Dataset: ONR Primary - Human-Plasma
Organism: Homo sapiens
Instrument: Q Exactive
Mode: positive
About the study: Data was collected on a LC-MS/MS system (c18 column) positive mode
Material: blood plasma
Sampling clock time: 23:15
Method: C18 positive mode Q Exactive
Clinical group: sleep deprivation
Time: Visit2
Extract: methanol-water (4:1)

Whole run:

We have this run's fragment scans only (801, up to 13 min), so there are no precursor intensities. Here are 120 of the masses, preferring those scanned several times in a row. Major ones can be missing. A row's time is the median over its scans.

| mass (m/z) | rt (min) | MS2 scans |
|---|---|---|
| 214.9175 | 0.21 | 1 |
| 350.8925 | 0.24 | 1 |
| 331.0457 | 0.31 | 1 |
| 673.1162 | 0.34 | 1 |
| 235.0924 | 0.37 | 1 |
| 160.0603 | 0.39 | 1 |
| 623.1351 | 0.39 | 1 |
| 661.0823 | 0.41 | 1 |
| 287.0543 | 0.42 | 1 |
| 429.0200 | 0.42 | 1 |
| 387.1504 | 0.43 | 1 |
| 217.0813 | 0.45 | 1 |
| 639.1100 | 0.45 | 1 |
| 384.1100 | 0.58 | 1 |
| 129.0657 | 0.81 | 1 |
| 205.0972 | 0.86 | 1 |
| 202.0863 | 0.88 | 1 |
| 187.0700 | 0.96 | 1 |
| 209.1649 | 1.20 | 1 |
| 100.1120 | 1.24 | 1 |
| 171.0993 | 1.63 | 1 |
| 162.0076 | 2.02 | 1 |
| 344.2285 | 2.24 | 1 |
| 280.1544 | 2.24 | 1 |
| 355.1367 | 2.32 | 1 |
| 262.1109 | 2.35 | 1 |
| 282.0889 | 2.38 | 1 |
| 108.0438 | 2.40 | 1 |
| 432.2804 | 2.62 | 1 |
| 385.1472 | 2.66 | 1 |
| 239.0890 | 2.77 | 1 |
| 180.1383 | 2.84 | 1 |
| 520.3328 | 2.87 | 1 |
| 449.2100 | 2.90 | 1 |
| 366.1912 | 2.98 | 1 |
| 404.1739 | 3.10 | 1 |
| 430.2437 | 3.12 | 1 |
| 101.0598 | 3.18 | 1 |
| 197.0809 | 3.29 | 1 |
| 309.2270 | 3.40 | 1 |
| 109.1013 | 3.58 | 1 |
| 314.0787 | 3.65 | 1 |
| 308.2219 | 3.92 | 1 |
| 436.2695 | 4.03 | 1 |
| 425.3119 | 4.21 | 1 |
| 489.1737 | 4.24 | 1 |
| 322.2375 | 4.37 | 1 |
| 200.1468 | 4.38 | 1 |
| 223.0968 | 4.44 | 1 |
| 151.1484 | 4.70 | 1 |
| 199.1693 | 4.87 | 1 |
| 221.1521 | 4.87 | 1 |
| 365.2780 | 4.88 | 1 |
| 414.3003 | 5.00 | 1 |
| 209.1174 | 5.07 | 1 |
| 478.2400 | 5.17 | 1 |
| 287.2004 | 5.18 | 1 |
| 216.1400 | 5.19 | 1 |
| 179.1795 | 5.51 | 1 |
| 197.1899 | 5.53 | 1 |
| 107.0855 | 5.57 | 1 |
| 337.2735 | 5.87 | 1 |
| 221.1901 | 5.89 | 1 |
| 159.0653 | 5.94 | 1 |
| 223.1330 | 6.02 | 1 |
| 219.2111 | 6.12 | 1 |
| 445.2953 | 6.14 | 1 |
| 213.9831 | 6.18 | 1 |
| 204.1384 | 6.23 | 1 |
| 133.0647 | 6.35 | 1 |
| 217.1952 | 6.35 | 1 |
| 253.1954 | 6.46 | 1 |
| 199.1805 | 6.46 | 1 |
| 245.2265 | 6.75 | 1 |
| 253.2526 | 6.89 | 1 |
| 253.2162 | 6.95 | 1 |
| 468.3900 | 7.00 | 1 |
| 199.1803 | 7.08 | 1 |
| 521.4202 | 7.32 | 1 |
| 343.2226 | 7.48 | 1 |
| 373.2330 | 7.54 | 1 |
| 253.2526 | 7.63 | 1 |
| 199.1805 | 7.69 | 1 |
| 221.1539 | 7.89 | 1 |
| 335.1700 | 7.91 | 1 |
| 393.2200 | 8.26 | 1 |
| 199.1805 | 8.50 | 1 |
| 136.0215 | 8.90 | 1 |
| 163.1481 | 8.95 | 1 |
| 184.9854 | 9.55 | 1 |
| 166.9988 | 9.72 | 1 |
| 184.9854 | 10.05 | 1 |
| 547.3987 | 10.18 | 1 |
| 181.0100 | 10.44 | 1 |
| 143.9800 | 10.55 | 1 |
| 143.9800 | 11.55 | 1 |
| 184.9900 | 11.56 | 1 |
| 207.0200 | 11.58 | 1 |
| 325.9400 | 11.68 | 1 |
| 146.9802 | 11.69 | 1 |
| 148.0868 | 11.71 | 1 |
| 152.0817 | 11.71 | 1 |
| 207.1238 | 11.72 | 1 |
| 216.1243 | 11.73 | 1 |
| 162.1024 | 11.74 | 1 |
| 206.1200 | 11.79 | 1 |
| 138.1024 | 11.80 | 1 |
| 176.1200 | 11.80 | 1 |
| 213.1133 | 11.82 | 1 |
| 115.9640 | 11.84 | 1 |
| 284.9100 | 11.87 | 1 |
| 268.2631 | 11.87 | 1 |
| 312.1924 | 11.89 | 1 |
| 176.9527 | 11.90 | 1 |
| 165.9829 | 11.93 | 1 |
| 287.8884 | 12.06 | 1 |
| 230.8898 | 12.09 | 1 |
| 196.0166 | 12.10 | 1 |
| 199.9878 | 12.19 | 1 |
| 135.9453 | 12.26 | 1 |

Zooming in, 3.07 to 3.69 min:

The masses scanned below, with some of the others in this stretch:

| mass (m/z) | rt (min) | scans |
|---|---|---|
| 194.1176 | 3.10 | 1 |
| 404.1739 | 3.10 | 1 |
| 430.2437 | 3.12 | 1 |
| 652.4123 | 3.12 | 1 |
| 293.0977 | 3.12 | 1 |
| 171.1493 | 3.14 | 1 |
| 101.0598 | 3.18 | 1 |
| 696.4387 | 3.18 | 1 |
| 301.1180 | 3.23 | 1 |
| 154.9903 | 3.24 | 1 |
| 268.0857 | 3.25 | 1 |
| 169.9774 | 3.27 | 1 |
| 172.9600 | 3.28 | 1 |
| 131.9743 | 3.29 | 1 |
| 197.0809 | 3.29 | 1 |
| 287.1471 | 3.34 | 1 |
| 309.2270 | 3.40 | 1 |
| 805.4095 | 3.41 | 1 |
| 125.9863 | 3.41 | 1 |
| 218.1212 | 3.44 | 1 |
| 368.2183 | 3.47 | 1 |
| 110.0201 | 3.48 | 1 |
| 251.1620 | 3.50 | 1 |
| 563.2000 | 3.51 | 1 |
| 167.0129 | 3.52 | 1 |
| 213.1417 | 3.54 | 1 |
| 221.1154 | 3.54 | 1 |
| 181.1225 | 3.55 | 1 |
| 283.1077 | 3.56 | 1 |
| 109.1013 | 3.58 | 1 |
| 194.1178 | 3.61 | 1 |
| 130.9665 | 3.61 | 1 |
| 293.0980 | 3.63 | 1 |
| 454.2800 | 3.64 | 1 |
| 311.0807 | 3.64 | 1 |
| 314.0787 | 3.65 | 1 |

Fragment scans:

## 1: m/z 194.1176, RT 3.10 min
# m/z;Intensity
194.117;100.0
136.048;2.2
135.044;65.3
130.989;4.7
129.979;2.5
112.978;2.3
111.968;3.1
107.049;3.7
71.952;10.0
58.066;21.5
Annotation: Ion C11H16NO2+, likely [M]+ of C11H16NO2; structure open. Estimated probability 0.81.
Peak assignments: 58.066 C3H8N+; 107.049 C7H7O+ (C4H9NO lost); 135.044 C8H7O2+ (C3H9N lost); 194.117 C11H16NO2+ precursor
Ranked candidates for C11H16NO2 [M]+: 0.48 (4-carboxyphenyl)methyl-trimethylazanium, C[N+](C)(C)Cc1ccc(C(=O)O)cc1; 0.03 (3-carboxyphenyl)methyl-trimethylazanium, C[N+](C)(C)Cc1cccc(C(=O)O)c1; 0.49 something else

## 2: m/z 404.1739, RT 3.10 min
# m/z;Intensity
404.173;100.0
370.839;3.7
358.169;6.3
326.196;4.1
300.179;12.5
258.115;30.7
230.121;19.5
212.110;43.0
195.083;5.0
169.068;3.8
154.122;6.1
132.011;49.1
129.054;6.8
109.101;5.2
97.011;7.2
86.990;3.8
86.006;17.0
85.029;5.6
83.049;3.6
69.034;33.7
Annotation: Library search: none. Formula candidates: C18H30NO7S+, score 0.66. Top candidate: [M+H]+ of C18H29NO7S. If C18H30NO7S+: assigned product ions: 358.169 C17H28NO5S+, 326.196 C17H28NO5+, 258.115 C12H20NO3S+, 230.121 C11H20NO2S+, 212.110 C11H18NOS+, 169.068 C9H13OS+, 154.122 C9H16NO+, 132.011 C4H6NO2S+, 129.054 C6H9O3+, 109.101 C8H13+, 97.011 C5H5S+, 86.990 C3H3OS+, 86.006 C3H4NS+, 85.029 C4H5O2+, 83.049 C5H7O+, 69.034 C4H5O+. Mass differences fit CH2O2 to 358.169, C6H10O4 to 258.115.

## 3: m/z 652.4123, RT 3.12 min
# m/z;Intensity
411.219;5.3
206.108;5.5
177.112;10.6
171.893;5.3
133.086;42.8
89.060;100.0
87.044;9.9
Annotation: [M+NH4]+ of C28H58O15, probably HO-PEG14-OH, OCCOCCOCCOCCOCCOCCOCCOCCOCCOCCOCCOCCOCCOCCO. Estimated probability 0.85. Likely class: Organooxygen compounds.
Peak assignments: 87.044 C4H7O2+; 89.060 C4H9O2+ from *CCOCCO; 133.086 C6H13O3+ from *CCOCCOCCO; 177.112 C8H17O4+ from *CCOCCOCCOCCO
Ranked candidates for C28H58O15 [M+NH4]+: 0.85 HO-PEG14-OH, OCCOCCOCCOCCOCCOCCOCCOCCOCCOCCOCCOCCOCCOCCO; 0.15 something else

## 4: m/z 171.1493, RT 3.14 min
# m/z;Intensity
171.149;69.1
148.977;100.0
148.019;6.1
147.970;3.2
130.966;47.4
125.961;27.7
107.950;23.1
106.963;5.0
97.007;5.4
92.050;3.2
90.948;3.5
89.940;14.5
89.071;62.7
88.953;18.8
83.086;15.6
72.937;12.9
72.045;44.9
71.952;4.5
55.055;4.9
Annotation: Ion formula probably C9H19N2O+. Some main peaks are unassigned, so the spectrum may be mixed.

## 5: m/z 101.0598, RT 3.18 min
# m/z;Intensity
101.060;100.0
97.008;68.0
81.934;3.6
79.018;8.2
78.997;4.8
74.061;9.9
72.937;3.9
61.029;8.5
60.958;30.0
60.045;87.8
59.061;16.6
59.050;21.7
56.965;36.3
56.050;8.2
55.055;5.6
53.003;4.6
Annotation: Ion formula probably C5H9O2+. This spectrum alone may not be enough to confirm it. Some main peaks are unassigned, so the spectrum may be mixed.

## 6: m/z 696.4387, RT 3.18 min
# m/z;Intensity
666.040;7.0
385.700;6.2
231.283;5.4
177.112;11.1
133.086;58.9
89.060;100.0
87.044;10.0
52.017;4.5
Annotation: [M+NH4]+ of C30H62O16, probably HO-PEG15-OH, OCCOCCOCCOCCOCCOCCOCCOCCOCCOCCOCCOCCOCCOCCOCCO. Estimated probability 0.88.
Peak assignments: 87.044 C4H7O2+; 89.060 C4H9O2+ from *CCOCCO; 133.086 C6H13O3+ from *CCOCCOCCO; 177.112 C8H17O4+ from *CCOCCOCCOCCO
Ranked candidates for C30H62O16 [M+NH4]+: 0.88 HO-PEG15-OH, OCCOCCOCCOCCOCCOCCOCCOCCOCCOCCOCCOCCOCCOCCOCCO; 0.12 something else

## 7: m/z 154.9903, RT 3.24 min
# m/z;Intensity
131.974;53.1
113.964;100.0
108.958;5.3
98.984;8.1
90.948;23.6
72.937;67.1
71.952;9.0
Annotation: Reads as inorganic or metal-containing ion. Estimated probability 0.80.

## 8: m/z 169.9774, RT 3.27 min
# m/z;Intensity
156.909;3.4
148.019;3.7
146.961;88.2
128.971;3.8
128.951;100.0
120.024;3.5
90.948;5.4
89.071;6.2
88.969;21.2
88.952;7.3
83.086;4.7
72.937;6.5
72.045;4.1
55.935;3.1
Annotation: Reads as inorganic or metal-containing ion. Estimated probability 0.80.

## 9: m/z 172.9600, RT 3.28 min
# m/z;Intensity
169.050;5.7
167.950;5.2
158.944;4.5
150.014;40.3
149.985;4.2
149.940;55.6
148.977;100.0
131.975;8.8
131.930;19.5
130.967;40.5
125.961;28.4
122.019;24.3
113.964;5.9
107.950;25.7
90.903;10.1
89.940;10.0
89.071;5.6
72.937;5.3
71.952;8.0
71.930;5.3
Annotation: Reads as inorganic or metal-containing ion. Estimated probability 0.80.

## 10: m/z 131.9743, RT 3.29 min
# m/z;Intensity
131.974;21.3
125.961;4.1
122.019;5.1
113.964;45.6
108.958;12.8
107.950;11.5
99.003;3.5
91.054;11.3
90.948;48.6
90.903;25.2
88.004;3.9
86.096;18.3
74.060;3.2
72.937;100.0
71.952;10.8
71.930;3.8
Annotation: Reads as inorganic or metal-containing ion. Estimated probability 0.80.

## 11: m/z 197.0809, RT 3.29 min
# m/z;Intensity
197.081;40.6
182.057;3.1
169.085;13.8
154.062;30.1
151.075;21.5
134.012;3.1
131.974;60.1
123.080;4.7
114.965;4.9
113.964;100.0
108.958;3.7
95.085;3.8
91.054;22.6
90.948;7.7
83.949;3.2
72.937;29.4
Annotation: Ion C10H13O4+, likely [M+H]+ of C10H12O4; structure open. Some main peaks are unassigned, so the spectrum may be mixed.

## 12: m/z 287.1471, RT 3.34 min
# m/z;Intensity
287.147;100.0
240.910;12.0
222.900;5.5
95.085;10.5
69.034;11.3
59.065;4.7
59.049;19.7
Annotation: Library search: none. Formula: undetermined. By mass alone: 95.085 C7H11+, 69.034 C4H5O+, 59.049 C3H7O+.

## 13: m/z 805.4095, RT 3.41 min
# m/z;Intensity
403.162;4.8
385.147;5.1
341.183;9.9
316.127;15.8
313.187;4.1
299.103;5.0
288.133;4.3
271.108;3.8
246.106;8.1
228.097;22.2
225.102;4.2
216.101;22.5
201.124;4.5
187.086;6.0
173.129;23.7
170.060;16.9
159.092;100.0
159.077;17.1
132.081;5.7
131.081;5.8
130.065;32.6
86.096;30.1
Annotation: Tentatively CC(C)CC(NC(=O)C(C)NC(=O)C(CO)NC(=O)C(CC(C)C)NC(=O)C(Cc1c[nH]c2ccccc12)NC(=O)C(CCC(=O)O)NC(=O)C(N)CO)C(=O)O or a related isomer (C37H56N8O12, [M+H]+). Estimated probability 0.51. Likely class: Polypeptides.
Peak assignments: 86.096 C5H12N+; 130.065 C9H8N+; 131.081 C5H11N2O2+; 132.081 C9H10N+; 159.077 C6H11N2O3+; 159.092 C10H11N2+; 170.060 C11H8NO+; 173.129 C8H17N2O2+; 187.086 C11H11N2O+; 201.124 C9H17N2O3+; 216.101 C13H14NO2+; 225.102 C14H13N2O+; 228.097 C9H14N3O4+; 288.133 C15H18N3O3+; 299.103 C16H15N2O4+; 385.147 C14H21N6O7+

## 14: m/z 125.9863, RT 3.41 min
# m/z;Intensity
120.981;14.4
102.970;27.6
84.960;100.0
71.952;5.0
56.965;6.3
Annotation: Probably not a sample metabolite as such: calcium adduct ion, CaC3H4NO2+. Estimated probability 0.65.

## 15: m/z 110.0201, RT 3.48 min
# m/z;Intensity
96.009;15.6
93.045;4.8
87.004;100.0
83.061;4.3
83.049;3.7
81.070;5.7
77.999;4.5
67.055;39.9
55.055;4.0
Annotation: Reads as inorganic or metal-containing ion. A better scan would help confirm this. Estimated probability 0.90.

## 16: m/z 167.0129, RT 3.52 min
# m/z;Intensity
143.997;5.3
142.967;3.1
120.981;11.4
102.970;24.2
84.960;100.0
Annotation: Reads as inorganic or metal-containing ion. Estimated probability 0.80.

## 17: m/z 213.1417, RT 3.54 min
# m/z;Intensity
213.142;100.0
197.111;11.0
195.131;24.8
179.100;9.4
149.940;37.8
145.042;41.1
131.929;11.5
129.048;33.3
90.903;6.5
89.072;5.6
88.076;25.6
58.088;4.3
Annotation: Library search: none. Formula: undetermined. Mass differences fit H2O to 195.131.

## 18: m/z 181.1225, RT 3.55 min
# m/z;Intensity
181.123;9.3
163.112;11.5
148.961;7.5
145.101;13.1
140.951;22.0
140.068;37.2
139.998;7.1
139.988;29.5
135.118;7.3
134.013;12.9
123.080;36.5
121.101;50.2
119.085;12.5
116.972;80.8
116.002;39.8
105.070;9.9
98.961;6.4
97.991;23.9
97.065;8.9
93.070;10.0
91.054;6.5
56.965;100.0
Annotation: Ion formula C11H17O2+; adduct and structure open. This ion alone may not settle the call. Some main peaks are unassigned, so the spectrum may be mixed.

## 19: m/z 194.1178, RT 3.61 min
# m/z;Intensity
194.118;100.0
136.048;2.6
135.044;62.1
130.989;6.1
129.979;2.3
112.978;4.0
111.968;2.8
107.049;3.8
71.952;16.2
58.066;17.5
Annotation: Ion C11H16NO2+, likely [M]+ of C11H16NO2; structure open. Estimated probability 0.81.
Peak assignments: 58.066 C3H8N+; 107.049 C7H7O+ (C4H9NO lost); 135.044 C8H7O2+ (C3H9N lost); 194.118 C11H16NO2+ precursor
Ranked candidates for C11H16NO2 [M]+: 0.48 (4-carboxyphenyl)methyl-trimethylazanium, C[N+](C)(C)Cc1ccc(C(=O)O)cc1; 0.03 (3-carboxyphenyl)methyl-trimethylazanium, C[N+](C)(C)Cc1cccc(C(=O)O)c1; 0.49 something else

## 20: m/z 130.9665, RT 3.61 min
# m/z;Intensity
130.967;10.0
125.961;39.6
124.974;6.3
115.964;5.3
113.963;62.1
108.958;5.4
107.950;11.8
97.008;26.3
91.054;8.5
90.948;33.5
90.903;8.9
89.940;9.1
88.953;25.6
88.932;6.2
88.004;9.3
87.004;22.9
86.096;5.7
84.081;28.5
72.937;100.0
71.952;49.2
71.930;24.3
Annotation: Reads as inorganic or metal-containing ion. Estimated probability 0.80.

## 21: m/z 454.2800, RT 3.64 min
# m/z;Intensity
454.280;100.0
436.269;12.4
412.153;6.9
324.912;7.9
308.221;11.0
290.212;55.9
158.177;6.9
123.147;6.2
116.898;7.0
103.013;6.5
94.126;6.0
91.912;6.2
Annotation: Ion formula probably C24H40NO7+. Estimated probability 0.89.
Peak assignments: 290.212 C18H28NO2+; 308.221 C18H30NO3+; 436.269 C24H38NO6+ (H2O lost); 454.280 C24H40NO7+ precursor

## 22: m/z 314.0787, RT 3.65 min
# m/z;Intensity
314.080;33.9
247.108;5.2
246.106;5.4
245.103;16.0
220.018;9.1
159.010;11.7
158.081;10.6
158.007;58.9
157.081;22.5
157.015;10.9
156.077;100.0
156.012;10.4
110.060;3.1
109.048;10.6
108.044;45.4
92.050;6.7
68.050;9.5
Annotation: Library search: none. Formula: undetermined. By mass alone: 156.077 C6H10N3O2+, 108.044 C6H6NO+, 92.050 C6H6N+, 68.050 C4H6N+.

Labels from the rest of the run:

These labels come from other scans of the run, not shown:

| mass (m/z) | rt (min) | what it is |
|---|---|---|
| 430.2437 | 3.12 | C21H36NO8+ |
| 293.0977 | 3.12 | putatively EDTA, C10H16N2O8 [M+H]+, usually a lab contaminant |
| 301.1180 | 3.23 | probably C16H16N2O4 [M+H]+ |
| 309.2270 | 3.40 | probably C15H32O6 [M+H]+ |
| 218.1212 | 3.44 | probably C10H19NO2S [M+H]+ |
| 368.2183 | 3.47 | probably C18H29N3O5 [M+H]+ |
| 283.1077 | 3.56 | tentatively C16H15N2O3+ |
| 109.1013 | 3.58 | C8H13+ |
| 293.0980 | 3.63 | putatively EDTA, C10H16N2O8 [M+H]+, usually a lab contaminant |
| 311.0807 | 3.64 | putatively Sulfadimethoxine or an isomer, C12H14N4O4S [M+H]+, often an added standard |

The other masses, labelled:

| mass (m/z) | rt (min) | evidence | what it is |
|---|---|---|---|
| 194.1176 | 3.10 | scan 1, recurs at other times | probably C11H16NO2 [M]+ (perhaps background, or a peak's tail) |
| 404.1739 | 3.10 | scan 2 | unassigned |
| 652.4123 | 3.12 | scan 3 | likely HO-PEG14-OH, C28H58O15 [M+NH4]+, usually a lab contaminant |
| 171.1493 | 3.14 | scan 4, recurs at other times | tentatively C9H19N2O+ (the spectrum may be mixed) (perhaps background, or a peak's tail) |
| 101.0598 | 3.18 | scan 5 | tentatively C5H9O2+ (the spectrum may be mixed) |
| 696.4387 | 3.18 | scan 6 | likely HO-PEG15-OH, C30H62O16 [M+NH4]+, usually a lab contaminant |
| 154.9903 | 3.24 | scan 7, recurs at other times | probably an inorganic or metal-containing ion (perhaps background, or a peak's tail) |
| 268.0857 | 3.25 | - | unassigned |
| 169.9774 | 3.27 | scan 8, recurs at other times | probably an inorganic or metal-containing ion (perhaps background, or a peak's tail) |
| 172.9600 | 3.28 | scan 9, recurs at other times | probably an inorganic or metal-containing ion (perhaps background, or a peak's tail) |
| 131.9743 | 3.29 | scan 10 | probably an inorganic or metal-containing ion |
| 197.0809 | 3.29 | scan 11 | probably C10H12O4 [M+H]+ (the spectrum may be mixed) |
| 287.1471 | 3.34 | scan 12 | unassigned |
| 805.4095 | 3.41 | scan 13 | tentatively CC(C)CC(NC(=O)C(C)NC(=O)C(CO)NC(=O)C(CC(C)C)NC(=O)C(Cc1c[nH]c2ccccc12)NC(=O)C(CCC(=O)O)NC(=O)C(N)CO)C(=O)O or an isomer, C37H56N8O12 [M+H]+ |
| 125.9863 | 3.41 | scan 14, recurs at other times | probably a calcium adduct ion (perhaps background, or a peak's tail) |
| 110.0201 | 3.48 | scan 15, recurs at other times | probably an inorganic or metal-containing ion (perhaps background, or a peak's tail) |
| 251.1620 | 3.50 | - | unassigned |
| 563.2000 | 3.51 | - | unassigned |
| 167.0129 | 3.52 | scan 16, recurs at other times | probably an inorganic or metal-containing ion (perhaps background, or a peak's tail) |
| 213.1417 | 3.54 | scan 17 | unassigned |
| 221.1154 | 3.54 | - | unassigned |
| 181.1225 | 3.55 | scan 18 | probably C11H17O2+ (the spectrum may be mixed) |
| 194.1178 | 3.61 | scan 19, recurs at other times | probably C11H16NO2 [M]+ (perhaps background, or a peak's tail) |
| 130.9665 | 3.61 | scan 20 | probably an inorganic or metal-containing ion |
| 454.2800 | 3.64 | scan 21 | tentatively C24H40NO7+ |
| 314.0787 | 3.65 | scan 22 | unassigned |